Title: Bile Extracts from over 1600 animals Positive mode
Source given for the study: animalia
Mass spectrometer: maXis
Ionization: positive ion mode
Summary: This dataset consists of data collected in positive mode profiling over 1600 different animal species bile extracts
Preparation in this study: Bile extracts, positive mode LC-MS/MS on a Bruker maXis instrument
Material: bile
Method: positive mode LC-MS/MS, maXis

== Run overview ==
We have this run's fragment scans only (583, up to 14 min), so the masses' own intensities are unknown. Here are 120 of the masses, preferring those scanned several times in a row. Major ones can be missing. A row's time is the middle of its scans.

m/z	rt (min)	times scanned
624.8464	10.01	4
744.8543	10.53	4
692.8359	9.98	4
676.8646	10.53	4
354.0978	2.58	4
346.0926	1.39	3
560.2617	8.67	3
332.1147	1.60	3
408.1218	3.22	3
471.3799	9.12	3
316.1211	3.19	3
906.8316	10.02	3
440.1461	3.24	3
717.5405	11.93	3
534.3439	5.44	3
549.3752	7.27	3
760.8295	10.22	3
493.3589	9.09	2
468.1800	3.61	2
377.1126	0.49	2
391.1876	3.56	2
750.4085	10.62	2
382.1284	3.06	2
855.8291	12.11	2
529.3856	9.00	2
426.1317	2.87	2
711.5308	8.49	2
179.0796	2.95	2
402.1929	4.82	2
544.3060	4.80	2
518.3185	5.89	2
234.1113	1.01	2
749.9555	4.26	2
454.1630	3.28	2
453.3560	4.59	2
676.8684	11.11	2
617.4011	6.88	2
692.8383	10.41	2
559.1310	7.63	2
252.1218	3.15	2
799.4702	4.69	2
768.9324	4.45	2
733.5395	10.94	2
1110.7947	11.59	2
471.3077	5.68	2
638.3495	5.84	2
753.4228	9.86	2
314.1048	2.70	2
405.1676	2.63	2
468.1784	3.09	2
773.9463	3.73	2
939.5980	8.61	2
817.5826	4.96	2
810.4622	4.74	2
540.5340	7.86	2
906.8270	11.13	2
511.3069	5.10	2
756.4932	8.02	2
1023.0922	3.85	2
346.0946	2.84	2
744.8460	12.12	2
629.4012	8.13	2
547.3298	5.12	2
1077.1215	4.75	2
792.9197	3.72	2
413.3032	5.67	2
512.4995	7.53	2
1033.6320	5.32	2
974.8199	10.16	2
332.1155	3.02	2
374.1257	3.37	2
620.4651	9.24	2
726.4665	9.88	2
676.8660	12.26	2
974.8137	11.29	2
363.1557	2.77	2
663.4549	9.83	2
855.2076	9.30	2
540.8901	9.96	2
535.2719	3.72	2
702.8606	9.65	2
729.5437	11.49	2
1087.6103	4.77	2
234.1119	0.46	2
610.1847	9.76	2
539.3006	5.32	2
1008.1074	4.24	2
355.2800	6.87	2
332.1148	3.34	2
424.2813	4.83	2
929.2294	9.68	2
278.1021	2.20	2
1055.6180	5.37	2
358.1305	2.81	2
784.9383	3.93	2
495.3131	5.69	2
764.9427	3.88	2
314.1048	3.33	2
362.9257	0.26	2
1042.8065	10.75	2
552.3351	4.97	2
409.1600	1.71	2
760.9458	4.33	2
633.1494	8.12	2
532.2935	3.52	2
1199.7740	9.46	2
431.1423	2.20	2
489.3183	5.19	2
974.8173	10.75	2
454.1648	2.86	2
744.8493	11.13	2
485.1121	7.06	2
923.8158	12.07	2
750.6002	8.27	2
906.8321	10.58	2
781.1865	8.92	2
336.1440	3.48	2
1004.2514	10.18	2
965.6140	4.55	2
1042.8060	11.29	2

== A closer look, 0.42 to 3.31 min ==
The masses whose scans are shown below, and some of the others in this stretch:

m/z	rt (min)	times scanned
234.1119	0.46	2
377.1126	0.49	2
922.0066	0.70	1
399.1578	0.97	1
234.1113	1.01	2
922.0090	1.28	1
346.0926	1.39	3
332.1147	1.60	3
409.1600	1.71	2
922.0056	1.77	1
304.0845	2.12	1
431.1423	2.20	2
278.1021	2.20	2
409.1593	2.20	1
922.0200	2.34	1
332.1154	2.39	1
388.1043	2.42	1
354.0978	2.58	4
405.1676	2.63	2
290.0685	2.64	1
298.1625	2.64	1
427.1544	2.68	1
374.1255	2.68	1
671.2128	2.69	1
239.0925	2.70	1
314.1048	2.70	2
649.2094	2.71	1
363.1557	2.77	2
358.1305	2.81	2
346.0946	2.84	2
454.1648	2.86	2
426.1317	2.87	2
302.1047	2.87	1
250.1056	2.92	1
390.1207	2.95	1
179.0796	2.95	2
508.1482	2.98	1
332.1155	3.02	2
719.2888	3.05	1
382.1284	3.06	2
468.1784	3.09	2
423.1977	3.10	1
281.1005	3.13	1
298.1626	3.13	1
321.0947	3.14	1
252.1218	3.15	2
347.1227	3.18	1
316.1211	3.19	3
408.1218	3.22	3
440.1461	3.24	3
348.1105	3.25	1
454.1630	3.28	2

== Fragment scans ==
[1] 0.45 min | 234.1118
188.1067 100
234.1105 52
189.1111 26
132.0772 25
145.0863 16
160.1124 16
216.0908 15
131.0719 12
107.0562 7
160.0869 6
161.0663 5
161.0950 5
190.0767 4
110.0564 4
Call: Ion C13H16NO3+, likely [M+H]+ of C13H15NO3; structure open. Confidence 0.89.
Assigned peaks:
m/z 234.1105 C13H16NO3+ (precursor)
m/z 188.1067 C12H14NO+ (CH2O2 lost)
m/z 161.0950 C11H13O+ (C2H3NO2 lost)
m/z 160.1124 C11H14N+ (C2H2O3 lost)
m/z 145.0863 C7H13O3+ (C6H3N lost)
m/z 131.0719 C9H9N+•

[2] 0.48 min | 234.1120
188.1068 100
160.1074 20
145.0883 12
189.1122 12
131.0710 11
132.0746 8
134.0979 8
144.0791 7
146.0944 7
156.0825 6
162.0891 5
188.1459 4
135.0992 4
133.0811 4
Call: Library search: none. Ranked ion formulas (unconfirmed): C13H16NO3+, score 0.92. If right, neutral C13H15NO3, [M+H]+. Assuming C13H16NO3+: assigned product ions: 188.1068 C12H14NO+, 131.0710 C6H11O3+. Neutral losses: CH2O2 to 188.1068.

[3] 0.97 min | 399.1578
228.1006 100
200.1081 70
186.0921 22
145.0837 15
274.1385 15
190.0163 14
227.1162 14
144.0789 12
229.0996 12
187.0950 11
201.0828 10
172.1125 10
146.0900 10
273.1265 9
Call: Ion formula probably C21H24ClN4O2+. Confidence 0.52.
Possible structures for C21H23ClN4O2 [M+H]+ (probability):
Cn1cc(CCCC(=O)NNC(=O)NCc2ccc(Cl)cc2)c2ccccc21, p=0.22
none of these, p=0.78
Assigned peaks:
m/z 228.1006 C14H14NO2+ (C7H10ClN3 lost)
m/z 227.1162 C14H15N2O+ (C7H9ClN2O lost)
m/z 200.1081 C13H14NO+ (C8H10ClN3O lost)
m/z 190.0163 C9H5ClN3+
m/z 186.0921 C12H12NO+
m/z 172.1125 C12H14N+

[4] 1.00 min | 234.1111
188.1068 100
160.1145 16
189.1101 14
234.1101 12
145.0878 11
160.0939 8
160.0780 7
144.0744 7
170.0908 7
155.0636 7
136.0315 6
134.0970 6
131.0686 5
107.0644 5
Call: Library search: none. Ranked ion formulas (unconfirmed): C13H16NO3+, score 0.69. If right, neutral C13H15NO3, [M+H]+. Assuming C13H16NO3+: peaks explained: 188.1068 C12H14NO+, 134.0970 C9H12N+.

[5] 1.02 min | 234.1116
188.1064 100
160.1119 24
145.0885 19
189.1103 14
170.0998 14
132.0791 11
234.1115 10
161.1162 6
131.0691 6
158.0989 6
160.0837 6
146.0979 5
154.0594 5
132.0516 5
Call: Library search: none. Ranked ion formulas (unconfirmed): C13H16NO3+, score 0.94. If right, neutral C13H15NO3, [M+H]+. Assuming C13H16NO3+: peaks explained: 188.1064 C12H14NO+, 160.1119 C11H14N+, 131.0691 C6H11O3+. Neutral losses: CH2O2 to 188.1064, C2H2O3 to 160.1119.

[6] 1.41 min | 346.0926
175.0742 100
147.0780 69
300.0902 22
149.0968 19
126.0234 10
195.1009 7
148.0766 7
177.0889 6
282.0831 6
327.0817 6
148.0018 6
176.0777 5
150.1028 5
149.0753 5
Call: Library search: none. Ranked ion formulas (unconfirmed): C17H17ClN3O3+, score 0.08. By mass alone: 149.0968 C10H13O+.

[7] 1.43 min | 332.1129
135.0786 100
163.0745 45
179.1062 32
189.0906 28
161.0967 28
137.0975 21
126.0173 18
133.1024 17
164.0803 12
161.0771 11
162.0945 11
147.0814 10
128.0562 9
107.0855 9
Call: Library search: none. Formula: undetermined. By mass alone: 107.0855 C8H11+.

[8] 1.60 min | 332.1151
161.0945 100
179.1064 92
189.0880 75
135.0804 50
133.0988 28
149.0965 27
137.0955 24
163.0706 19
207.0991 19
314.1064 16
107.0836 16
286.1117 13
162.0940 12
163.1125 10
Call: Ion formula probably C14H22NO6S+. Much of the strong signal is not assigned to this ion.

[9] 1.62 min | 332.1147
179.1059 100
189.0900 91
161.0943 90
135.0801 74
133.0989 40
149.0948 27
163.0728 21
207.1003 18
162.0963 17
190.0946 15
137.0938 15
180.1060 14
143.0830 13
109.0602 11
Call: Ion formula probably C14H22NO6S+. This scan alone may not settle the call. Confidence 0.64.
Assigned peaks:
m/z 207.1003 C12H15O3+ (C2H7NO3S lost)
m/z 189.0900 C12H13O2+
m/z 180.1060 C7H18NO2S+ (C7H4O4 lost)
m/z 179.1059 C11H15O2+ (C3H7NO4S lost)
m/z 149.0948 C10H13O+ (C4H9NO5S lost)
m/z 135.0801 C9H11O+ (C5H11NO5S lost)

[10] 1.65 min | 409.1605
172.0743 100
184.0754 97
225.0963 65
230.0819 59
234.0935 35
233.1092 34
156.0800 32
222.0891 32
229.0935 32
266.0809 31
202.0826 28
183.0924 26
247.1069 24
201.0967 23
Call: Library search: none. Formula: undetermined. Neutral losses: C6H10O5 to 247.1069. By mass alone: 156.0800 C11H10N+.

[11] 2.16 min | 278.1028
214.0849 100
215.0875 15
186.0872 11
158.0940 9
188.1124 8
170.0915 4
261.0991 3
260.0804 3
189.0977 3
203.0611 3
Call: Ion C14H16NO5+, likely [M+H]+ of C14H15NO5; structure open. Confidence 0.77.
Assigned peaks:
m/z 214.0849 C13H12NO2+ (CH2O2 + H2O lost)

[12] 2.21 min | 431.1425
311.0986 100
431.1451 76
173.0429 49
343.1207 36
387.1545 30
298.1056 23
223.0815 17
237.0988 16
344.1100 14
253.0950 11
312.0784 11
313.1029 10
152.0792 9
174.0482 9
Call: Ion C19H24N2NaO8+, likely [M+Na]+ of C19H24N2O8; structure open. Another ion of the same compound would help confirm this. Confidence 0.92.
Assigned peaks:
m/z 431.1451 C19H24N2NaO8+ (precursor)
m/z 387.1545 C18H24N2NaO6+ (CO2 lost)
m/z 311.0986 C15H16N2NaO4+ (C4H8O4 lost)
m/z 237.0988 C13H14N2NaO+ (C6H10O7 lost)
m/z 223.0815 C8H15O7+
m/z 173.0429 C5H10NaO5+

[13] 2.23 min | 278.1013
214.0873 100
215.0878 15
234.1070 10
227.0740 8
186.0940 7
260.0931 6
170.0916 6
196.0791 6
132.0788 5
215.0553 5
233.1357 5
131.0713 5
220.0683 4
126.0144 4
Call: Ion formula probably C14H16NO5+. Confidence 0.74.
Assigned peaks:
m/z 260.0931 C14H14NO4+ (H2O lost)
m/z 214.0873 C13H12NO2+ (CH2O2 + H2O lost)

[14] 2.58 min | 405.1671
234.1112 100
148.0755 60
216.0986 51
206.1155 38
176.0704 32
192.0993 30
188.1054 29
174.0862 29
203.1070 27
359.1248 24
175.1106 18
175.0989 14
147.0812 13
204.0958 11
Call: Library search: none. Formula: undetermined. Neutral losses: C2H6O to 359.1248. By mass alone: 174.0862 C6H12N3O3+.

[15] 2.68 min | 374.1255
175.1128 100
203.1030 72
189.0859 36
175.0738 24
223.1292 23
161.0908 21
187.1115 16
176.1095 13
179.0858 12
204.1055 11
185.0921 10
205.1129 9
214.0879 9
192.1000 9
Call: Ion formula probably C19H21ClN3O3+.

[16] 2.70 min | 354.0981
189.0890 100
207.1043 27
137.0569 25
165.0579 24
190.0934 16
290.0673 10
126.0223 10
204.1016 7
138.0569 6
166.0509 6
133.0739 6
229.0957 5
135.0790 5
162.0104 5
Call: Ion formula probably C14H21NNaO6S+. Another ion of the same compound would help confirm this. Confidence 0.78.
Assigned peaks:
m/z 207.1043 C9H19O3S+ (C5H2NNaO3 lost)
m/z 204.1016 C12H14NO2+
m/z 189.0890 C10H14NaO2+ (C4H7NO4S lost)
m/z 165.0579 C6H13O3S+ (C8H8NNaO3 lost)
m/z 137.0569 C6H10NaO2+
m/z 126.0223 C2H8NO3S+

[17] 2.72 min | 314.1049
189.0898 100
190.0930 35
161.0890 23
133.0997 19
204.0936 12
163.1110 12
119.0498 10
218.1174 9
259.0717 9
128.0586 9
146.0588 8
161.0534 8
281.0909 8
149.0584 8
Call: Ion formula probably C14H20NO5S+. Another ion of the same compound would help confirm this. Confidence 0.67.
Assigned peaks:
m/z 218.1174 C13H16NO2+ (CH4O3S lost)
m/z 189.0898 C12H13O2+ (C2H7NO3S lost)
m/z 163.1110 C11H15O+ (C3H5NO4S lost)
m/z 149.0584 C9H9O2+ (C5H11NO3S lost)
m/z 146.0588 C9H8NO+ (C5H12O4S lost)
m/z 119.0498 C8H7O+ (C6H13NO4S lost)

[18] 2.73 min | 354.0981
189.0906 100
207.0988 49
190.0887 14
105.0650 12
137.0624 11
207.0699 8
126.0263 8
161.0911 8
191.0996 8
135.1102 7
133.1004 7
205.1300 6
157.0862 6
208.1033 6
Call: Ion C14H21NNaO6S+, likely [M+Na]+ of C14H21NO6S; structure open. Another ion of the same compound would help confirm this. Confidence 0.70.
Assigned peaks:
m/z 207.0988 C10H16NaO3+ (C4H5NO3S lost)
m/z 190.0887 C8H16NO2S+ (C6H5NaO4 lost)
m/z 189.0906 C12H13O2+
m/z 157.0862 C8H13O3+ (C6H8NNaO3S lost)
m/z 137.0624 C5H13O2S+
m/z 133.1004 C10H13+

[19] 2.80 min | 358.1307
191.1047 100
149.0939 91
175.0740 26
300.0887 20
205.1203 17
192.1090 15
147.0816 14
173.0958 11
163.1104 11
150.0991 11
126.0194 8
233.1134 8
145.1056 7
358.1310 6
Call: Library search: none. Formula: undetermined. By mass alone: 126.0194 C5H4NO3+.

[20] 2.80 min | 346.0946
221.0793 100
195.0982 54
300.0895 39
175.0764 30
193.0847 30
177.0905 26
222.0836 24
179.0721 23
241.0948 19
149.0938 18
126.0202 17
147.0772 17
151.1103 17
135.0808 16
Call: Ion formula probably C14H20NO7S+. This scan alone may not settle the call. Confidence 0.78.
Assigned peaks:
m/z 300.0895 C13H18NO5S+ (CH2O2 lost)
m/z 241.0948 C11H15NO5+•
m/z 221.0793 C12H13O4+ (C2H7NO3S lost)
m/z 193.0847 C11H13O3+ (C3H7NO4S lost)
m/z 179.0721 C13H9N+•
m/z 177.0905 C11H13O2+ (C3H7NO5S lost)
m/z 135.0808 C9H11O+

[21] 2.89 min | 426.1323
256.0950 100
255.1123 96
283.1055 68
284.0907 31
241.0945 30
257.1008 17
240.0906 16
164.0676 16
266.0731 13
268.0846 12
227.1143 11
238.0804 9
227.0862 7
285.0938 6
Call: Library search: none. Ranked ion formulas (unconfirmed): C18H24N3O7S+, score 0.23.

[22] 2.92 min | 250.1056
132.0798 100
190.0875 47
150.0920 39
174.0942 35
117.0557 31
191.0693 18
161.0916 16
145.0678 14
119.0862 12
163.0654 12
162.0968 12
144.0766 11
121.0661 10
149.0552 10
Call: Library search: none. Formula: undetermined. By mass alone: 150.0920 C9H12NO+, 119.0862 C9H11+.

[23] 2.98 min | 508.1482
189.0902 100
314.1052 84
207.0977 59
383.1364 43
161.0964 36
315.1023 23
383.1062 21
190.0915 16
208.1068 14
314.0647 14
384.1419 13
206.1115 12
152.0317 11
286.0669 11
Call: Ion formula probably C20H30NO12S+. Confidence 0.53.
Assigned peaks:
m/z 383.1364 C15H27O9S+ (C5H3NO3 lost)
m/z 383.1062 C13H21NO12+•
m/z 315.1023 C18H19O3S+
m/z 314.1052 C14H20NO5S+ (C6H10O7 lost)
m/z 286.0669 C12H14O8+•
m/z 206.1115 C13H18S+•
m/z 189.0902 C12H13O2+
m/z 161.0964 C11H13O+

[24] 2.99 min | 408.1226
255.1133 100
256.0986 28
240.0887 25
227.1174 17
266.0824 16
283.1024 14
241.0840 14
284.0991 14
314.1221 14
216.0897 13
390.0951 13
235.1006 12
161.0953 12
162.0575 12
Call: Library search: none. Ranked ion formulas (unconfirmed): C18H22N3O6S+, score 0.62. If right, neutral C18H21N3O6S, [M+H]+. Assuming C18H22N3O6S+: assigned ions: 256.0986 C12H18NO3S+, 255.1133 C15H15N2O2+, 227.1174 C14H15N2O+, 162.0575 C6H12NO2S+, 161.0953 C11H13O+.

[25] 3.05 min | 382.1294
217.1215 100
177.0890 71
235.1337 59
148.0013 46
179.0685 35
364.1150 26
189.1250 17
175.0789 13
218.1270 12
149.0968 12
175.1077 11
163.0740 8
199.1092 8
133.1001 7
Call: Ion formula probably C16H25NNaO6S+. Another ion of the same compound would help confirm this. Confidence 0.70.
Assigned peaks:
m/z 235.1337 C14H19O3+ (C2H6NNaO3S lost)
m/z 217.1215 C14H17O2+
m/z 199.1092 C12H16NaO+ (C4H9NO5S lost)
m/z 189.1250 C11H18NaO+ (C5H7NO5S lost)
m/z 179.0685 C8H12NaO3+
m/z 177.0890 C9H14NaO2+
m/z 175.0789 C8H15O2S+
m/z 163.0740 C10H11O2+
m/z 149.0968 C10H13O+
m/z 148.0013 C5H3NNaO3+
m/z 133.1001 C10H13+

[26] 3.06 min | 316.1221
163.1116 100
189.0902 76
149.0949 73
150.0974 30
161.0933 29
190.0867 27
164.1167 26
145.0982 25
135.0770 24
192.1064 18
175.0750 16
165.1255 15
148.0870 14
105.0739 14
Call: Ion formula probably C14H22NO5S+. This scan alone may not settle the call. Confidence 0.85.
Assigned peaks:
m/z 190.0867 C11H12NO2+
m/z 189.0902 C12H13O2+
m/z 175.0750 C11H11O2+
m/z 163.1116 C11H15O+ (C3H7NO4S lost)
m/z 149.0949 C10H13O+ (C4H9NO4S lost)
m/z 148.0870 C10H12O+•
m/z 105.0739 C5H13S+

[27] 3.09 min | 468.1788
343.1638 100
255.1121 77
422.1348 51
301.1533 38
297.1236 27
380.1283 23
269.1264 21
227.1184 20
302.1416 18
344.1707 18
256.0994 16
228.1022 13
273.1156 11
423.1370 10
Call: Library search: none. Ranked ion formulas (unconfirmed): C21H30N3O7S+, score 0.10. Neutral losses: C2H6O to 422.1348.

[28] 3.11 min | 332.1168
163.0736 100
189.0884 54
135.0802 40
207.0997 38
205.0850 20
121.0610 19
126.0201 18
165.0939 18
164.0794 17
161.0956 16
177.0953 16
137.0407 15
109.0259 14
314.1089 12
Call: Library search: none. Formula: undetermined.

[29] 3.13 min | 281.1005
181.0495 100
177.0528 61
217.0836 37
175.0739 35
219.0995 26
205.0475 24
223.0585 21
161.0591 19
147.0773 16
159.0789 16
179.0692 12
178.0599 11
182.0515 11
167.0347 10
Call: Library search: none. Formula: undetermined. Neutral losses: CH2O2 + H2O to 217.0836.

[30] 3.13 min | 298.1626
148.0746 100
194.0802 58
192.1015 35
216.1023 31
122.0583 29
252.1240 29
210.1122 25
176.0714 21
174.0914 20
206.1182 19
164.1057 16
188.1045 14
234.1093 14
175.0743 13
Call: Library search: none. Ranked ion formulas (unconfirmed): C15H24NO5+, score 0.14.

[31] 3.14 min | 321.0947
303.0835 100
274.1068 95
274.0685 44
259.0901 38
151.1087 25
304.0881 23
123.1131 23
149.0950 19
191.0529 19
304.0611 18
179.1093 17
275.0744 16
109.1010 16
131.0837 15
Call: Ion formula probably C14H18NaO7+.

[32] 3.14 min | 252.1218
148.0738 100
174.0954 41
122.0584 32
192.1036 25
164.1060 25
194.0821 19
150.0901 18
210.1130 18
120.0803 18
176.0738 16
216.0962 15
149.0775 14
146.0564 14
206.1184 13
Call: Ion C13H18NO4+, likely [M+H]+ of C13H17NO4; structure open. Confidence 0.77.
Assigned peaks:
m/z 210.1130 C11H16NO3+ (C2H2O lost)
m/z 206.1184 C12H16NO2+ (CH2O2 lost)
m/z 194.0821 C10H12NO3+ (C3H6O lost)
m/z 164.1060 C10H14NO+ (C3H4O3 lost)
m/z 150.0901 C9H12NO+ (C4H6O3 lost)
m/z 120.0803 C8H10N+ (C5H8O4 lost)

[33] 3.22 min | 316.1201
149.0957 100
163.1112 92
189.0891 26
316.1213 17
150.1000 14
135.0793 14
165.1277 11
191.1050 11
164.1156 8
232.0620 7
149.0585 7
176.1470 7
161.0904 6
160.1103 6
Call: Composition C14H22NO5S+; not identified further. Confidence 0.95.
Assigned peaks:
m/z 316.1213 C14H22NO5S+ (precursor)
m/z 232.0620 C9H14NO4S+ (C5H8O lost)
m/z 165.1277 C11H17O+ (C3H5NO4S lost)
m/z 163.1112 C11H15O+ (C3H7NO4S lost)
m/z 149.0957 C10H13O+ (C4H9NO4S lost)
m/z 149.0585 C9H9O2+ (C5H13NO3S lost)
m/z 135.0793 C9H11O+ (C5H11NO4S lost)

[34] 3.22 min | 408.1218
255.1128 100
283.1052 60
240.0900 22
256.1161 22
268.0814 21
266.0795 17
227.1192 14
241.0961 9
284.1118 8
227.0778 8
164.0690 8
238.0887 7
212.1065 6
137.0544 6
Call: Ion C18H22N3O6S+, likely [M+H]+ of C18H21N3O6S; structure open. Confidence 0.79.
Assigned peaks:
m/z 283.1052 C13H17NO6+•
m/z 268.0814 C12H14NO6+ (C6H8N2S lost)
m/z 255.1128 C15H15N2O2+ (C3H7NO4S lost)
m/z 238.0887 C12H16NO2S+ (C6H6N2O4 lost)
m/z 137.0544 C3H9N2O4+

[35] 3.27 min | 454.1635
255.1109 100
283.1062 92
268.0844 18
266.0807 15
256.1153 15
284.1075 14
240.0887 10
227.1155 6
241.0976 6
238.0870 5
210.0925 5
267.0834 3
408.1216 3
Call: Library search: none. Ranked ion formulas (unconfirmed): C20H28N3O7S+, score 0.17.

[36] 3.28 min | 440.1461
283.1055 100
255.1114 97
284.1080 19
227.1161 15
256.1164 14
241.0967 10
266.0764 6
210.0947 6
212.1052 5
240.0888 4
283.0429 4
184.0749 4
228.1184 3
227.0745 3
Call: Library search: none. Ranked ion formulas (unconfirmed): C23H26N3O2S2+, score 0.14.

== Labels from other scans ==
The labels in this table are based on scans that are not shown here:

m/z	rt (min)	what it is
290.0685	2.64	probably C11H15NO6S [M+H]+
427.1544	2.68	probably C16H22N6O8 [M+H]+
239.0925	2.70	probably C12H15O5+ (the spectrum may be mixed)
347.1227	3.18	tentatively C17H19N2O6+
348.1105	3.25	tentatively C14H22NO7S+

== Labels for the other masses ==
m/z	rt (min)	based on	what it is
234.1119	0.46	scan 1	probably C13H15NO3 [M+H]+
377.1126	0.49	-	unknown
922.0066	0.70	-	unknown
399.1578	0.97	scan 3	tentatively C21H24ClN4O2+
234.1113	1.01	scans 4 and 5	unknown
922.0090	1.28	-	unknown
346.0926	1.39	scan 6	unknown
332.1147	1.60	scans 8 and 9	tentatively C14H22NO6S+ (the spectrum may be mixed)
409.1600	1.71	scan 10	unknown
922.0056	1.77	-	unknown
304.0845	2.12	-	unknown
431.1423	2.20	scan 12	probably C19H24N2O8 [M+Na]+
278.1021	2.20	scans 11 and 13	probably C14H15NO5 [M+H]+
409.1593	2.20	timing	probably [M+H]+ of the molecule that gives 431.1423 (C19H24N2O8)
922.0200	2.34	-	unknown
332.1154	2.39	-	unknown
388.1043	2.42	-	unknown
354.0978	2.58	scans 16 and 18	probably C14H21NO6S [M+Na]+
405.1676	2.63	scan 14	unknown
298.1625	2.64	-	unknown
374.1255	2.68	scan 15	tentatively C19H21ClN3O3+
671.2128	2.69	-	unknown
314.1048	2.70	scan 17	tentatively C14H20NO5S+
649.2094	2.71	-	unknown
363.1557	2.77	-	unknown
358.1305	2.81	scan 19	unknown
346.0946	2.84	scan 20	tentatively C14H20NO7S+
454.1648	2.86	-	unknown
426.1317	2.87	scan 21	unknown
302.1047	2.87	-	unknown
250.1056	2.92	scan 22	unknown
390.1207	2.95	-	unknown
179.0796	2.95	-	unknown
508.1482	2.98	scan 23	tentatively C20H30NO12S+
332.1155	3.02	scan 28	unknown
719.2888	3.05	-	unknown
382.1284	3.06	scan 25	tentatively C16H25NNaO6S+
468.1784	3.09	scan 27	unknown
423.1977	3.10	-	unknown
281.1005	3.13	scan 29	unknown
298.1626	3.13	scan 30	unknown
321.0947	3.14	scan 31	tentatively C14H18NaO7+
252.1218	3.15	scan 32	probably C13H17NO4 [M+H]+
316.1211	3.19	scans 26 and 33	tentatively C14H22NO5S+
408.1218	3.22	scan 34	probably C18H21N3O6S [M+H]+
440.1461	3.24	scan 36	unknown
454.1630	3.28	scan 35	unknown

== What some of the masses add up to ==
- At 2.20 min, 2 masses probably come from one molecule, C19H24N2O8: 431.1423 [M+Na]+ and 409.1593 [M+H]+.